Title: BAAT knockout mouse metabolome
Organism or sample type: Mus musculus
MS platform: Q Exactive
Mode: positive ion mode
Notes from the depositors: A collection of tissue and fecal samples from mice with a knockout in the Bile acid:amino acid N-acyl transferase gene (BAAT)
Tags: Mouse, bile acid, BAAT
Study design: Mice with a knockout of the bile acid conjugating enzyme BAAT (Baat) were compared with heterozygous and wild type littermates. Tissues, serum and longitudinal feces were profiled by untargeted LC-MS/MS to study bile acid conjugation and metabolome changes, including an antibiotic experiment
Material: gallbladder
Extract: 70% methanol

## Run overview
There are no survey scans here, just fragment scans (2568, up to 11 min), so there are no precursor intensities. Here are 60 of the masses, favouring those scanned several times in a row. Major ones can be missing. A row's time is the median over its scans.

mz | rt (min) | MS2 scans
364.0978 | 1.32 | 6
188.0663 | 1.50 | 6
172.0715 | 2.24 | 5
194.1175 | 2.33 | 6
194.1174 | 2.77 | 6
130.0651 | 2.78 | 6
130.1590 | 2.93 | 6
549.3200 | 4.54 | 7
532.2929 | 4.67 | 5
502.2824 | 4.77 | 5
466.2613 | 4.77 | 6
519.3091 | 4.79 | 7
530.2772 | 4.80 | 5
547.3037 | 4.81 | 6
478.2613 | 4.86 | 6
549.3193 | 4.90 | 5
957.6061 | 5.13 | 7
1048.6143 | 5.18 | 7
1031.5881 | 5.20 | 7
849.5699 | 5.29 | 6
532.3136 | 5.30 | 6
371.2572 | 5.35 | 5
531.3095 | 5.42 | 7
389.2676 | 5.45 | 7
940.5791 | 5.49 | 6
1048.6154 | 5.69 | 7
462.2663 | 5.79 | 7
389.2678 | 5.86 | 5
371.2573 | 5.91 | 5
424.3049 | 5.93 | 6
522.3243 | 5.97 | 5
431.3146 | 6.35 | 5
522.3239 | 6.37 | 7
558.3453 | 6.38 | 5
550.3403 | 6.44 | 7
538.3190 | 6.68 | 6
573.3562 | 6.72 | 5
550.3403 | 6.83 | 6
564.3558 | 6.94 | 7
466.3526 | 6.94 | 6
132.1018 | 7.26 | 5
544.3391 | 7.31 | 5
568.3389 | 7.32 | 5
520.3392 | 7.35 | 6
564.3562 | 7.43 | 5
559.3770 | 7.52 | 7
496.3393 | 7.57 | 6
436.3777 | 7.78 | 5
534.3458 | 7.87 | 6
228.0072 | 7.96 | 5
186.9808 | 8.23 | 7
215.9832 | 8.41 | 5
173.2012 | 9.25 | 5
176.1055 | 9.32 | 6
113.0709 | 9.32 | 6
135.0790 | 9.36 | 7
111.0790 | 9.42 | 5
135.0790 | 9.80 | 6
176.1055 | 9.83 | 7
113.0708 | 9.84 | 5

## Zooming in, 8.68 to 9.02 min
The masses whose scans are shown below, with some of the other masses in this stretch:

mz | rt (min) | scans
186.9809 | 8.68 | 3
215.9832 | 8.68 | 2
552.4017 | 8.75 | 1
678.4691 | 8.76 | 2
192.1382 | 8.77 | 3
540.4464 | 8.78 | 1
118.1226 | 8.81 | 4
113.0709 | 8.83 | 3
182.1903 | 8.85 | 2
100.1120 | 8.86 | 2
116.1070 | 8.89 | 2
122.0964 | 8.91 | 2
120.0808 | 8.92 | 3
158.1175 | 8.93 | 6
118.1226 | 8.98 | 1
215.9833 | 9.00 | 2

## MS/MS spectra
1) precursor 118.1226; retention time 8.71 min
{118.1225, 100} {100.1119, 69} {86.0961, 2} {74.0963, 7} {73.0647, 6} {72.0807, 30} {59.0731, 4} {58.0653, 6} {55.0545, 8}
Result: C6H16NO+; most likely C6H15NO as [M+H]+. No structure assigned.
Structure candidates for C6H15NO [M+H]+, most likely first: 0.38 N,N-Diethylethanolamine, CCN(CC)CCO; 0.07 3-(ethylamino)butan-2-ol, CCNC(C)C(C)O; 0.55 something else
Annotated peaks: 118.1225 = C6H16NO+ (precursor); 100.1119 = C6H14N+ loss of H2O; 74.0963 = C4H12N+ loss of C2H4O; 73.0647 = C4H9O+ loss of C2H7N; 72.0807 = C4H10N+ loss of C2H6O; 58.0653 = C3H8N+ loss of C3H8O; 55.0545 = C4H7+

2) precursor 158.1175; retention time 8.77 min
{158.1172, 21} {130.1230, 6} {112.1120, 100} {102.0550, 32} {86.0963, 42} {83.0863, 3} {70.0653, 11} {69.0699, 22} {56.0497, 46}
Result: C8H16NO2+; most likely C8H15NO2 as [M+H]+. No structure assigned.
Structure candidates for C8H15NO2 [M+H]+, most likely first: 0.13 2-(ethenylamino)-4-methylpentanoic acid, C=CNC(CC(C)C)C(=O)O; 0.04 2-methyl-4-(2-methylpropyl)-1,3-oxazolidin-5-one, CC(C)CC1NC(C)OC1=O; 0.83 something else
Annotated peaks: 158.1172 = C8H16NO2+ (precursor); 130.1230 = C7H16NO+ loss of CO; 112.1120 = C7H14N+ loss of CH2O2; 102.0550 = C4H8NO2+ loss of C4H8; 86.0963 = C5H12N+ loss of C3H4O2; 70.0653 = C4H8N+ loss of C4H8O2; 69.0699 = C5H9+ loss of C3H7NO2; 56.0497 = C3H6N+ loss of C5H10O2

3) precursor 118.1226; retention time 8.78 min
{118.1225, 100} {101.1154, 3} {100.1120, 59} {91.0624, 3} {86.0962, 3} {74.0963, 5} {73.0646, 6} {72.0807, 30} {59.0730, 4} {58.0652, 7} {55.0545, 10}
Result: C6H16NO+; most likely C6H15NO as [M+H]+. No structure assigned.
Structure candidates for C6H15NO [M+H]+, most likely first: 0.37 N,N-Diethylethanolamine, CCN(CC)CCO; 0.07 3-(ethylamino)butan-2-ol, CCNC(C)C(C)O; 0.56 something else
Annotated peaks: 118.1225 = C6H16NO+ (precursor); 100.1120 = C6H14N+ loss of H2O; 86.0962 = C5H12N+ loss of CH4O; 74.0963 = C4H12N+ loss of C2H4O; 73.0646 = C4H9O+ loss of C2H7N; 72.0807 = C4H10N+ loss of C2H6O; 58.0652 = C3H8N+ loss of C3H8O; 55.0545 = C4H7+

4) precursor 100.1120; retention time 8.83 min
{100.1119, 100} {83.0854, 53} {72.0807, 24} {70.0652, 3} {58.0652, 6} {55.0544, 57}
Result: Ion formula C6H14N+; adduct and structure open. Class: Organonitrogen compounds. May be an in-source fragment.
Annotated peaks: 100.1119 = C6H14N+ (precursor); 83.0854 = C6H11+ loss of NH3; 72.0807 = C4H10N+ loss of C2H4; 70.0652 = C4H8N+ loss of C2H6; 58.0652 = C3H8N+ loss of C3H6; 55.0544 = C4H7+ loss of C2H7N

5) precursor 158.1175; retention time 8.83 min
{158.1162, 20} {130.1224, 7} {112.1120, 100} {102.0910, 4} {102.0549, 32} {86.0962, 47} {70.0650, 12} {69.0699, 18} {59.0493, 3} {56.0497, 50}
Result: C8H16NO2+; most likely C8H15NO2 as [M+H]+. No structure assigned.
Structure candidates for C8H15NO2 [M+H]+, most likely first: 0.13 2-(ethenylamino)-4-methylpentanoic acid, C=CNC(CC(C)C)C(=O)O; 0.04 2-methyl-4-(2-methylpropyl)-1,3-oxazolidin-5-one, CC(C)CC1NC(C)OC1=O; 0.83 something else
Annotated peaks: 158.1162 = C8H16NO2+ (precursor); 130.1224 = C7H16NO+ loss of CO; 112.1120 = C7H14N+ loss of CH2O2; 102.0910 = C5H12NO+ loss of C3H4O; 102.0549 = C4H8NO2+ loss of C4H8; 86.0962 = C5H12N+ loss of C3H4O2; 70.0650 = C4H8N+ loss of C4H8O2; 69.0699 = C5H9+ loss of C3H7NO2; 56.0497 = C3H6N+ loss of C5H10O2

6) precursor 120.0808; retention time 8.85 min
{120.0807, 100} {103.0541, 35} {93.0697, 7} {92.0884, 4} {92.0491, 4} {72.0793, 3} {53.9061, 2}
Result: Ion formula C8H10N+; adduct and structure open.
Annotated peaks: 120.0807 = C8H10N+ (precursor); 103.0541 = C8H7+ loss of NH3; 93.0697 = C7H9+ loss of HCN; 92.0491 = C6H6N+ loss of C2H4

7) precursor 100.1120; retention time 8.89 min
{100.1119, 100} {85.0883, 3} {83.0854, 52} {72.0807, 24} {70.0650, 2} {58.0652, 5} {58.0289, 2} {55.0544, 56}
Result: Ion formula C6H14N+; adduct and structure open. Class: Organonitrogen compounds. May be an in-source fragment.
Annotated peaks: 100.1119 = C6H14N+ (precursor); 83.0854 = C6H11+ loss of NH3; 72.0807 = C4H10N+ loss of C2H4; 58.0652 = C3H8N+ loss of C3H6; 55.0544 = C4H7+ loss of C2H7N

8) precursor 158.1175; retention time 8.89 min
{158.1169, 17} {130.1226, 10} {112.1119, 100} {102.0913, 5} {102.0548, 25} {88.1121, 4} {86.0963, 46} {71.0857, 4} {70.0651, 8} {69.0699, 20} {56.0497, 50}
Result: C8H16NO2+; most likely C8H15NO2 as [M+H]+. No structure assigned.
Structure candidates for C8H15NO2 [M+H]+, most likely first: 0.13 2-(ethenylamino)-4-methylpentanoic acid, C=CNC(CC(C)C)C(=O)O; 0.04 2-methyl-4-(2-methylpropyl)-1,3-oxazolidin-5-one, CC(C)CC1NC(C)OC1=O; 0.83 something else
Annotated peaks: 158.1169 = C8H16NO2+ (precursor); 130.1226 = C7H16NO+ loss of CO; 112.1119 = C7H14N+ loss of CH2O2; 102.0913 = C5H12NO+ loss of C3H4O; 102.0548 = C4H8NO2+ loss of C4H8; 86.0963 = C5H12N+ loss of C3H4O2; 70.0651 = C4H8N+ loss of C4H8O2; 69.0699 = C5H9+ loss of C3H7NO2; 56.0497 = C3H6N+ loss of C5H10O2

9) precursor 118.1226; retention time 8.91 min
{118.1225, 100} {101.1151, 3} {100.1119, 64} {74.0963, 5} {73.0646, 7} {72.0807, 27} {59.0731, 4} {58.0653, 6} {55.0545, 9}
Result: C6H16NO+; most likely C6H15NO as [M+H]+. No structure assigned.
Structure candidates for C6H15NO [M+H]+, most likely first: 0.38 N,N-Diethylethanolamine, CCN(CC)CCO; 0.07 3-(ethylamino)butan-2-ol, CCNC(C)C(C)O; 0.55 something else
Annotated peaks: 118.1225 = C6H16NO+ (precursor); 100.1119 = C6H14N+ loss of H2O; 74.0963 = C4H12N+ loss of C2H4O; 73.0646 = C4H9O+ loss of C2H7N; 72.0807 = C4H10N+ loss of C2H6O; 58.0653 = C3H8N+ loss of C3H8O; 55.0545 = C4H7+

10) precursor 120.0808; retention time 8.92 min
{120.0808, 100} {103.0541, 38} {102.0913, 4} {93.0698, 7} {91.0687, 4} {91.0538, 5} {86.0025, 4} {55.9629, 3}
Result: Ion formula C8H10N+; adduct and structure open.
Annotated peaks: 120.0808 = C8H10N+ (precursor); 103.0541 = C8H7+ loss of NH3; 93.0698 = C7H9+ loss of HCN; 91.0538 = C7H7+ loss of CH3N

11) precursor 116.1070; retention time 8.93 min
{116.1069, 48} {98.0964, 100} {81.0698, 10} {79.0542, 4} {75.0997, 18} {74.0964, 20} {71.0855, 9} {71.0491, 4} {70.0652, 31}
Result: Ion formula C6H14NO+; adduct and structure open.
Annotated peaks: 116.1069 = C6H14NO+ (precursor); 98.0964 = C6H12N+ loss of H2O; 81.0698 = C6H9+ loss of H2O + NH3; 74.0964 = C4H12N+ loss of C2H2O; 71.0855 = C5H11+ loss of CH3NO; 70.0652 = C4H8N+ loss of C2H6O

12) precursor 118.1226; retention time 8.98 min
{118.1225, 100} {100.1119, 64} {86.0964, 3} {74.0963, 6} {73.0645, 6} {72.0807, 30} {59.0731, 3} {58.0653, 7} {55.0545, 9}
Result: C6H16NO+; most likely C6H15NO as [M+H]+. No structure assigned.
Structure candidates for C6H15NO [M+H]+, most likely first: 0.38 N,N-Diethylethanolamine, CCN(CC)CCO; 0.07 3-(ethylamino)butan-2-ol, CCNC(C)C(C)O; 0.55 something else
Annotated peaks: 118.1225 = C6H16NO+ (precursor); 100.1119 = C6H14N+ loss of H2O; 86.0964 = C5H12N+ loss of CH4O; 74.0963 = C4H12N+ loss of C2H4O; 73.0645 = C4H9O+ loss of C2H7N; 72.0807 = C4H10N+ loss of C2H6O; 58.0653 = C3H8N+ loss of C3H8O; 55.0545 = C4H7+

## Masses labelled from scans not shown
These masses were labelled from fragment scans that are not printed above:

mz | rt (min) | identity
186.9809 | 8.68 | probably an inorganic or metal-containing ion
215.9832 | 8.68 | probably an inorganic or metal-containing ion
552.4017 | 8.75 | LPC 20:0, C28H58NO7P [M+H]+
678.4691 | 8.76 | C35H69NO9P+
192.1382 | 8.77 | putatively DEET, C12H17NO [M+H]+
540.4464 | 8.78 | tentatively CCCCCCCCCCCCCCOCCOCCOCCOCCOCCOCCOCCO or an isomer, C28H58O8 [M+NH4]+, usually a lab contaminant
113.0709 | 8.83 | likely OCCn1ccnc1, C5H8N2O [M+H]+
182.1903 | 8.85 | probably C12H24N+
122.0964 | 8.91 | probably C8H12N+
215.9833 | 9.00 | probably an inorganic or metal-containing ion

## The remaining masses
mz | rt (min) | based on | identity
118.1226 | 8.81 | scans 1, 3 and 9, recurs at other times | probably C6H15NO [M+H]+ (perhaps background, or a peak's tail)
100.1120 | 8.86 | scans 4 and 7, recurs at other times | C6H14N+ (perhaps background, or a peak's tail)
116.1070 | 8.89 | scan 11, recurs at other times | C6H14NO+ (perhaps background, or a peak's tail)
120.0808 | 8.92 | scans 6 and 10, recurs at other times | C8H10N+ (perhaps background, or a peak's tail)
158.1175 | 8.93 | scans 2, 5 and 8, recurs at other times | probably C8H15NO2 [M+H]+ (perhaps background, or a peak's tail)
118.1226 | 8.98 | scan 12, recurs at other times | probably C6H15NO [M+H]+ (perhaps background, or a peak's tail)